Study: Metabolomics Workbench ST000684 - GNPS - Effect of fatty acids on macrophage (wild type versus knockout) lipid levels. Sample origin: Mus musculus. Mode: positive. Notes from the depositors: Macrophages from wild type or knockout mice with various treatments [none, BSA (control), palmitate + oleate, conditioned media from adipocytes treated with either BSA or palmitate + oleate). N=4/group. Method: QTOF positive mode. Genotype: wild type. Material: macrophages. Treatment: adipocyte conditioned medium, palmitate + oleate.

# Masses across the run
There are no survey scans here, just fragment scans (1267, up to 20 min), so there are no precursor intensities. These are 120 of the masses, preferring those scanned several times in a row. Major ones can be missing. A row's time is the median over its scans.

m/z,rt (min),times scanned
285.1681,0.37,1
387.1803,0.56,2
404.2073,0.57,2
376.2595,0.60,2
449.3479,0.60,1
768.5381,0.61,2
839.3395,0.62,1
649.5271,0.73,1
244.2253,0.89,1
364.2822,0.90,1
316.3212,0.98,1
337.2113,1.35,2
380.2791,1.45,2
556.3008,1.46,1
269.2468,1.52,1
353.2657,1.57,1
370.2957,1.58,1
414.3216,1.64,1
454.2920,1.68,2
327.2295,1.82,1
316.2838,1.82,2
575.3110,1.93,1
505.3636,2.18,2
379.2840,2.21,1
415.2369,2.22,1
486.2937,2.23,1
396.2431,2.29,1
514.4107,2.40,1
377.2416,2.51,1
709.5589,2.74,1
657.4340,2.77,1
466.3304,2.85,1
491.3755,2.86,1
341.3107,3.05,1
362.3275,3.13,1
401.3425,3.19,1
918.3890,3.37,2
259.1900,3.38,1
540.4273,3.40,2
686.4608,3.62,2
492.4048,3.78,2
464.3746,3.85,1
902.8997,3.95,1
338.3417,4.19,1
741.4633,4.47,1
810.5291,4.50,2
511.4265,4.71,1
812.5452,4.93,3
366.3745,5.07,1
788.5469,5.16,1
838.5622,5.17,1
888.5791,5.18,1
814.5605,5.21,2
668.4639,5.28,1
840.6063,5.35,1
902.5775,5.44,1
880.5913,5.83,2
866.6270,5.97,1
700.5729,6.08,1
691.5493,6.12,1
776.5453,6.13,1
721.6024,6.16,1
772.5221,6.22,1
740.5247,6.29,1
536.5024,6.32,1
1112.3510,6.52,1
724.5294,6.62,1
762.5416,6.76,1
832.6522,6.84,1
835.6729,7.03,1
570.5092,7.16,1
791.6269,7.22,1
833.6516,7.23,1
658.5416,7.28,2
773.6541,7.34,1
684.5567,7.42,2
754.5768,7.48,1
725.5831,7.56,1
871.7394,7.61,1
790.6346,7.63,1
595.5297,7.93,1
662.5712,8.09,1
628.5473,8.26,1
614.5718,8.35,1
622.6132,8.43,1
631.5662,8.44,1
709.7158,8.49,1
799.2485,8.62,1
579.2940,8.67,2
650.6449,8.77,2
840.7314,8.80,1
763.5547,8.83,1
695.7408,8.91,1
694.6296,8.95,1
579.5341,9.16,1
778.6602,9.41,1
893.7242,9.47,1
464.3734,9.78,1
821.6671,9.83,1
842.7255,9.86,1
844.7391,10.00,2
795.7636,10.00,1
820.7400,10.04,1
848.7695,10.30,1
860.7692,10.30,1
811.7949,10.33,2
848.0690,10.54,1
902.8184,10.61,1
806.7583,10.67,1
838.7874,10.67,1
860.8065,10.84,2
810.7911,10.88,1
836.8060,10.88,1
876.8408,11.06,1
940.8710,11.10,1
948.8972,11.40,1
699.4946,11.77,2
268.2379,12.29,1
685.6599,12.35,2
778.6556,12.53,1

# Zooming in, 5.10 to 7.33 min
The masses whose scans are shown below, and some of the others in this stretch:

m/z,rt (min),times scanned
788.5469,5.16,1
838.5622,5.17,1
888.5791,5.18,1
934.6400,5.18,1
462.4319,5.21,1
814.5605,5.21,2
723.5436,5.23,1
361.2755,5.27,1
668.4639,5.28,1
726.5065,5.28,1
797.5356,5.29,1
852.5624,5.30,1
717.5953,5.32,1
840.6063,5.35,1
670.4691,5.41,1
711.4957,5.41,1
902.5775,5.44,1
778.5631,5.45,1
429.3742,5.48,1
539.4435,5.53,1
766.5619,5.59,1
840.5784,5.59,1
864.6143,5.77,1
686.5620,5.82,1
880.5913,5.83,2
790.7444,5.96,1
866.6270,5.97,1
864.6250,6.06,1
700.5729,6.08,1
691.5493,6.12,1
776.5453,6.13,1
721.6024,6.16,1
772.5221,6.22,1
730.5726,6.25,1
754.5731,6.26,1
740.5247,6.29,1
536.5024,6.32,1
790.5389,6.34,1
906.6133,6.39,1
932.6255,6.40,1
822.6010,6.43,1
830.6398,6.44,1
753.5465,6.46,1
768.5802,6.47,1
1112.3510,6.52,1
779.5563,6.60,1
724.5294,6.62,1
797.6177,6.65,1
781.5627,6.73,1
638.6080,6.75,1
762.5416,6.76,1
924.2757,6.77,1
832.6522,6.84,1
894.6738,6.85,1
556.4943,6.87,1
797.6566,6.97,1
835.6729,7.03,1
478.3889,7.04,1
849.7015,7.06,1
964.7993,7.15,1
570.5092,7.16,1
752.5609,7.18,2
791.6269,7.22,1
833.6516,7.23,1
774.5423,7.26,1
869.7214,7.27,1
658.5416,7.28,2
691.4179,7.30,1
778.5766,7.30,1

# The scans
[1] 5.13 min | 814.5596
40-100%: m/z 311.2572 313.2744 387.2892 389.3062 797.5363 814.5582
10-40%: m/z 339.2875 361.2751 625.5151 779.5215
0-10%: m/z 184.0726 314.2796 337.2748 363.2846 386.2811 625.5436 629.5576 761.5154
Ion C44H81NO10P+, likely [M+NH4]+ of C44H77O10P; structure open. Class: Glycerophospholipids.
Peak formulas, by exact mass:
- 184.0726 = C5H15NO4P+
- 311.2572 = C19H35O3+
- 313.2744 = C19H37O3+
- 337.2748 = C21H37O3+
- 339.2875 = C21H39O3+
- 361.2751 = C23H37O3+
- 387.2892 = C25H39O3+
- 389.3062 = C25H41O3+
- 779.5215 = C44H76O9P+ (H2O + NH3 lost)
- 797.5363 = C44H78O10P+ (NH3 lost)
- 814.5582 = precursor

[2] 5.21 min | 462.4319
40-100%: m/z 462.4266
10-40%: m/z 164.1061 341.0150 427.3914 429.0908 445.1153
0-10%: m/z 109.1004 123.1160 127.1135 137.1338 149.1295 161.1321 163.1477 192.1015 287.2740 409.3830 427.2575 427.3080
Tentative composition C30H56NO2+.

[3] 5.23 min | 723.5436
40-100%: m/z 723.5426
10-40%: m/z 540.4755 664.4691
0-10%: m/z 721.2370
Ion C39H77N2NaO6P+, likely [M+Na]+ of C39H77N2O6P; structure open. Class: Sphingolipids.
Peak formulas, by exact mass:
- 664.4691 = C36H68NNaO6P+ (C3H9N lost)
- 723.5426 = precursor

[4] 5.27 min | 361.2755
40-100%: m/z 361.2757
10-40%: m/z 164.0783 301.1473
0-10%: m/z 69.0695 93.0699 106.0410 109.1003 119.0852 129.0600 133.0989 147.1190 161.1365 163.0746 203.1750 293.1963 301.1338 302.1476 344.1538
Low-mass fragments fit 119.0852 C9H11+, 109.1003 C8H13+, 93.0699 C7H9+, 69.0695 C5H9+.

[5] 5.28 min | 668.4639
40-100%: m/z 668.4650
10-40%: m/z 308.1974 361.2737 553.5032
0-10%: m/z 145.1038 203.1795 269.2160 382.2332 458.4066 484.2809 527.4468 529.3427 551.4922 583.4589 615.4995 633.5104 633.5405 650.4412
Probably PE O-32:5, C37H66NO7P, as [M+H]+.
Peak formulas, by exact mass:
- 308.1974 = C14H31NO4P+
- 361.2737 = C23H37O3+
- 484.2809 = C25H43NO6P+ (C12H24O lost)
- 527.4468 = C35H59O3+ (C2H8NO4P lost)
- 668.4650 = precursor

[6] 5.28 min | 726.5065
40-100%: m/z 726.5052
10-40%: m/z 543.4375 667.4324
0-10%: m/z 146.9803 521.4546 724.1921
[M+Na]+ of PC 30:1, C38H74NO8P.
Peak formulas, by exact mass:
- 667.4324 = C35H65NaO8P+ (C3H9N lost)
- 726.5052 = precursor

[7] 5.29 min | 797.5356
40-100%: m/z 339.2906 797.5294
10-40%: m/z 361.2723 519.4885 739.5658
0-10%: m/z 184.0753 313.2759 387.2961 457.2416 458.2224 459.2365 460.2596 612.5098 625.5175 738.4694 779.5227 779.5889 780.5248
Elutes with scan 1, and the two masses fit one molecule, C44H77O10P, as [M+NH4]+ there and [M+H]+ here. That would make the ion C44H78O10P+.
Peak formulas, by exact mass:
- 339.2906 = C21H39O3+
- 361.2723 = C23H37O3+
- 779.5227 = C44H76O9P+ (H2O lost)
- 797.5294 = precursor

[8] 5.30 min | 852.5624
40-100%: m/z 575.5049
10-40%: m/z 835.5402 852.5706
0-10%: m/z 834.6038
[M+NH4]+ of PI 34:2, C43H79O13P (rule-based lipid annotation).
Peak formulas, by exact mass:
- 575.5049 = C37H67O4+

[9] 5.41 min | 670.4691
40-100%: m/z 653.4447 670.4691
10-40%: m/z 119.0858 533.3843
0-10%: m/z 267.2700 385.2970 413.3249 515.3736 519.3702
Ion C40H64NO7+, likely [M+NH4]+ of C40H60O7; structure open.
Peak formulas, by exact mass:
- 119.0858 = C9H11+
- 413.3249 = C24H45O5+
- 515.3736 = C32H51O5+ (C8H13NO2 lost)
- 533.3843 = C32H53O6+ (C8H11NO lost)
- 653.4447 = C40H61O7+ (NH3 lost)
- 670.4691 = precursor

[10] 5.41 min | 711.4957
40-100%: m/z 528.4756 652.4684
Tentative composition C42H67N2O7+. Another ion of the same compound would help confirm this.
Peak formulas, by exact mass:
- 528.4756 = C35H62NO2+ (C7H5NO5 lost)
- 652.4684 = C41H64O6+•

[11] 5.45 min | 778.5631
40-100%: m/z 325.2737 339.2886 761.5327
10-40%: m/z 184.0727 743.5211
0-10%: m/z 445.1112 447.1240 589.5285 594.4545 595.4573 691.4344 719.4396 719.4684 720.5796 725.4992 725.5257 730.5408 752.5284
Tentative composition C41H81NO10P+.
Peak formulas, by exact mass:
- 184.0727 = C5H15NO4P+
- 325.2737 = C20H37O3+
- 339.2886 = C21H39O3+
- 589.5285 = C35H74O4P+ (C6H7NO6 lost)
- 743.5211 = C41H76O9P+ (H2O + NH3 lost)
- 761.5327 = C41H78O10P+ (NH3 lost)

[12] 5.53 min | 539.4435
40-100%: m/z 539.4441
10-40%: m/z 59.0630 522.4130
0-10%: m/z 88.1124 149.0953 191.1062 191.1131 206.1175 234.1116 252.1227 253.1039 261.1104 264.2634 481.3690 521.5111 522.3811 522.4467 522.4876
Neutral losses: NH3 to 522.4130. Low-mass fragments fit 88.1124 C5H14N+.

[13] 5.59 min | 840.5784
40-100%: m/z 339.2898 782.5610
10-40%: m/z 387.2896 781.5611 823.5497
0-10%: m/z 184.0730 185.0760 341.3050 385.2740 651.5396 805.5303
Tentative composition C46H83NO10P+.

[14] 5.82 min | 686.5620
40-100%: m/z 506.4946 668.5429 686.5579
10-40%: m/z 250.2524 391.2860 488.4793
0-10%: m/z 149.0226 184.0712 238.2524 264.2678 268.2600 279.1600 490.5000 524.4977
Tentatively the lipid HexCer 33:1;O2 (C39H75NO8, [M+H]+).
Peak formulas, by exact mass:
- 149.0226 = C8H5O3+
- 250.2524 = C17H32N+
- 264.2678 = C18H34N+
- 279.1600 = C16H23O4+
- 488.4793 = C33H62NO+ (C6H14O7 lost)
- 506.4946 = C33H64NO2+ (C6H12O6 lost)
- 668.5429 = C39H74NO7+ (H2O lost)
- 686.5579 = precursor

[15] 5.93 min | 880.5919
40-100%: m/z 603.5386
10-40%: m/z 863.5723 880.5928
Tentative composition C45H87NO13P+. Class: Glycerophospholipids.

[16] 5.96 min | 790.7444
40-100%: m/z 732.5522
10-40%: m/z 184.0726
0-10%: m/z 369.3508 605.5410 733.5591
Tentative composition C54H96NO2+. Some main peaks are unassigned, so the spectrum may be mixed.

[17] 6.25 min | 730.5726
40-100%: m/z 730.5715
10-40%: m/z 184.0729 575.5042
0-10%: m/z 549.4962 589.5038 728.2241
Tentative composition C41H81NO7P+.
Peak formulas, by exact mass:
- 184.0729 = C5H15NO4P+
- 575.5042 = C37H67O4+
- 730.5715 = precursor

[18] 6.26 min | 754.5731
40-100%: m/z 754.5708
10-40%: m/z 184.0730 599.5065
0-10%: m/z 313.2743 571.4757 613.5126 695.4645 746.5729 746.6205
Tentative composition C43H81NO7P+. Class: Glycerophospholipids.
Peak formulas, by exact mass:
- 184.0730 = C5H15NO4P+
- 313.2743 = C19H37O3+
- 754.5708 = precursor

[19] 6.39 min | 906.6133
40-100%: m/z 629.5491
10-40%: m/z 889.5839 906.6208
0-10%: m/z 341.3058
Ion C47H89NO13P+, likely [M+NH4]+ of C47H85O13P; structure open.
Peak formulas, by exact mass:
- 341.3058 = C21H41O3+
- 629.5491 = C41H73O4+
- 889.5839 = C47H86O13P+ (NH3 lost)

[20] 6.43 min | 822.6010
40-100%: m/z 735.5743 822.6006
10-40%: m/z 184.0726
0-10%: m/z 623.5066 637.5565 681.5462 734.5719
Ion formula C47H85NO8P+; adduct and structure open.

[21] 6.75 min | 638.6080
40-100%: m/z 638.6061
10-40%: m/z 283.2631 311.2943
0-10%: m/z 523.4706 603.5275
Tentative composition C40H80NO4+. Class: Fatty Acyls.
Peak formulas, by exact mass:
- 283.2631 = C18H35O2+
- 311.2943 = C20H39O2+
- 523.4706 = C33H63O4+ (C7H17N lost)
- 638.6061 = precursor

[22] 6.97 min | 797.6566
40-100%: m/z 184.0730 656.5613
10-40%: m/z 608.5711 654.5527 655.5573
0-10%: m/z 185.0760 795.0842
Tentative composition C46H90N2O6P+.
Peak formulas, by exact mass:
- 184.0730 = C5H15NO4P+

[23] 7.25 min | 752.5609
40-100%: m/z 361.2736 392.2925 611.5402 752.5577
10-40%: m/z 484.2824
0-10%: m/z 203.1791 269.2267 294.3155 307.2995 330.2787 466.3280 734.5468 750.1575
[M+H]+ of PE O-38:5, C43H78NO7P.
Peak formulas, by exact mass:
- 203.1791 = C15H23+
- 269.2267 = C20H29+
- 294.3155 = C20H40N+
- 307.2995 = C21H39O+
- 361.2736 = C23H37O3+
- 466.3280 = C23H49NO6P+
- 484.2824 = C25H43NO6P+
- 611.5402 = C41H71O3+ (C2H8NO4P lost)
- 734.5468 = C43H77NO6P+ (H2O lost)
- 752.5577 = precursor

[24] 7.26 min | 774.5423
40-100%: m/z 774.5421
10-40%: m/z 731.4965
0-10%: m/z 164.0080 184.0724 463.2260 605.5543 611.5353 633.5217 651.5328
Comes out with scan 23, and together they fit one molecule, C43H78NO7P, as [M+H]+ there and [M+Na]+ here. That would make the ion C43H78NNaO7P+.
Peak formulas, by exact mass:
- 164.0080 = C2H8NNaO4P+
- 605.5543 = C42H71NO+•
- 731.4965 = C41H73NaO7P+ (C2H5N lost)
- 774.5421 = precursor

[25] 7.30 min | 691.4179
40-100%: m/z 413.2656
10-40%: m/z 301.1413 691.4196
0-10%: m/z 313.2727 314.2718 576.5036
Tentative composition C40H60NaO8+.

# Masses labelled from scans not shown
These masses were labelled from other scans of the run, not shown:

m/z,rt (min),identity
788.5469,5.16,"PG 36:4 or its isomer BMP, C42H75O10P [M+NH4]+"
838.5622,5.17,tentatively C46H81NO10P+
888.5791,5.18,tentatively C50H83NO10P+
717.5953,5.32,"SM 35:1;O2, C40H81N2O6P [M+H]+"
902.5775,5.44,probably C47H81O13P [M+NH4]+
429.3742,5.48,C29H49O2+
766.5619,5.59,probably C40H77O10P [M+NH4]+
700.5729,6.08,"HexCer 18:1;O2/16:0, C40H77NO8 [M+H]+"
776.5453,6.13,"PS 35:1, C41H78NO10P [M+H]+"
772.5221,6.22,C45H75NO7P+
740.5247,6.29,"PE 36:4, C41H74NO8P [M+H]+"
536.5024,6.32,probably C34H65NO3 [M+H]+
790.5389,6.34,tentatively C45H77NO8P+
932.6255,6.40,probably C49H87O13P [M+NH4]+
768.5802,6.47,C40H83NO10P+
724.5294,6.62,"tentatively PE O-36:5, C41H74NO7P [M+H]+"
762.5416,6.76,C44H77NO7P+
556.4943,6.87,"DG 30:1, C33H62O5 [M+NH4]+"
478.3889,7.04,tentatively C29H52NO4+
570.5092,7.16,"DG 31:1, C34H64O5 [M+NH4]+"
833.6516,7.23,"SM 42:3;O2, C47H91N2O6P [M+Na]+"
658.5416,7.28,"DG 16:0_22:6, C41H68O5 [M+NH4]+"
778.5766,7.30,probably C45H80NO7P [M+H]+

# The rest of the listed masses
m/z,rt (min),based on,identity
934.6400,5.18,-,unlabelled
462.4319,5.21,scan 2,tentatively C30H56NO2+
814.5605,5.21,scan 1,probably C44H77O10P [M+NH4]+
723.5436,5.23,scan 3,probably C39H77N2O6P [M+Na]+
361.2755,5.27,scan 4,unlabelled
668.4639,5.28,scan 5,"likely PE O-32:5, C37H66NO7P [M+H]+"
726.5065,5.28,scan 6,"PC 30:1, C38H74NO8P [M+Na]+"
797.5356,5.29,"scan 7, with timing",probably [M+H]+ of the molecule that gives 814.5605 (C44H77O10P)
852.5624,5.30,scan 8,"PI 34:2, C43H79O13P [M+NH4]+"
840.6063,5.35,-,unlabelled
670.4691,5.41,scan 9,probably C40H60O7 [M+NH4]+
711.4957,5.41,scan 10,tentatively C42H67N2O7+
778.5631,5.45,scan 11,tentatively C41H81NO10P+
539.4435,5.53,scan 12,unlabelled
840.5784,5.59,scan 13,tentatively C46H83NO10P+
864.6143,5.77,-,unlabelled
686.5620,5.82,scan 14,"tentatively HexCer 33:1;O2, C39H75NO8 [M+H]+"
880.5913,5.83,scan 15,tentatively C45H87NO13P+
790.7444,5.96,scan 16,tentatively C54H96NO2+ (the spectrum may be mixed)
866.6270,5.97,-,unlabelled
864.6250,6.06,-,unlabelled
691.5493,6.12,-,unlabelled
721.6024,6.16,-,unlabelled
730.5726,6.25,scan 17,tentatively C41H81NO7P+
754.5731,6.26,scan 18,tentatively C43H81NO7P+
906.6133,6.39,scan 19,probably C47H85O13P [M+NH4]+
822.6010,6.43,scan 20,probably C47H85NO8P+
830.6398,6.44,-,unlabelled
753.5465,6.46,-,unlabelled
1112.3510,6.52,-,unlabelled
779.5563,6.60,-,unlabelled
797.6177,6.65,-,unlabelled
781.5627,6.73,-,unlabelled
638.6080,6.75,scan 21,tentatively C40H80NO4+
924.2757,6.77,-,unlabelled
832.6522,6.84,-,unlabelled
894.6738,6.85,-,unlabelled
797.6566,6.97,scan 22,tentatively C46H90N2O6P+
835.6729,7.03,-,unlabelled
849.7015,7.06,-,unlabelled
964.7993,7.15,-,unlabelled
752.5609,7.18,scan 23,"PE O-38:5, C43H78NO7P [M+H]+"
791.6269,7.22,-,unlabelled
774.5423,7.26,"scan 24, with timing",probably [M+Na]+ of the molecule that gives 752.5609 (PE O-38:5)
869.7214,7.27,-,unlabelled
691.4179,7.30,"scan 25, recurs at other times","tentatively C40H60NaO8+ (perhaps background, or a peak's tail)"

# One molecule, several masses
- At 5.21 min, 2 masses probably come from one molecule, C44H77O10P: 814.5605 [M+NH4]+ and 797.5356 [M+H]+.
- At 7.18 min, 2 masses probably come from one molecule, PE O-38:5 (C43H78NO7P): 752.5609 [M+H]+ and 774.5423 [M+Na]+.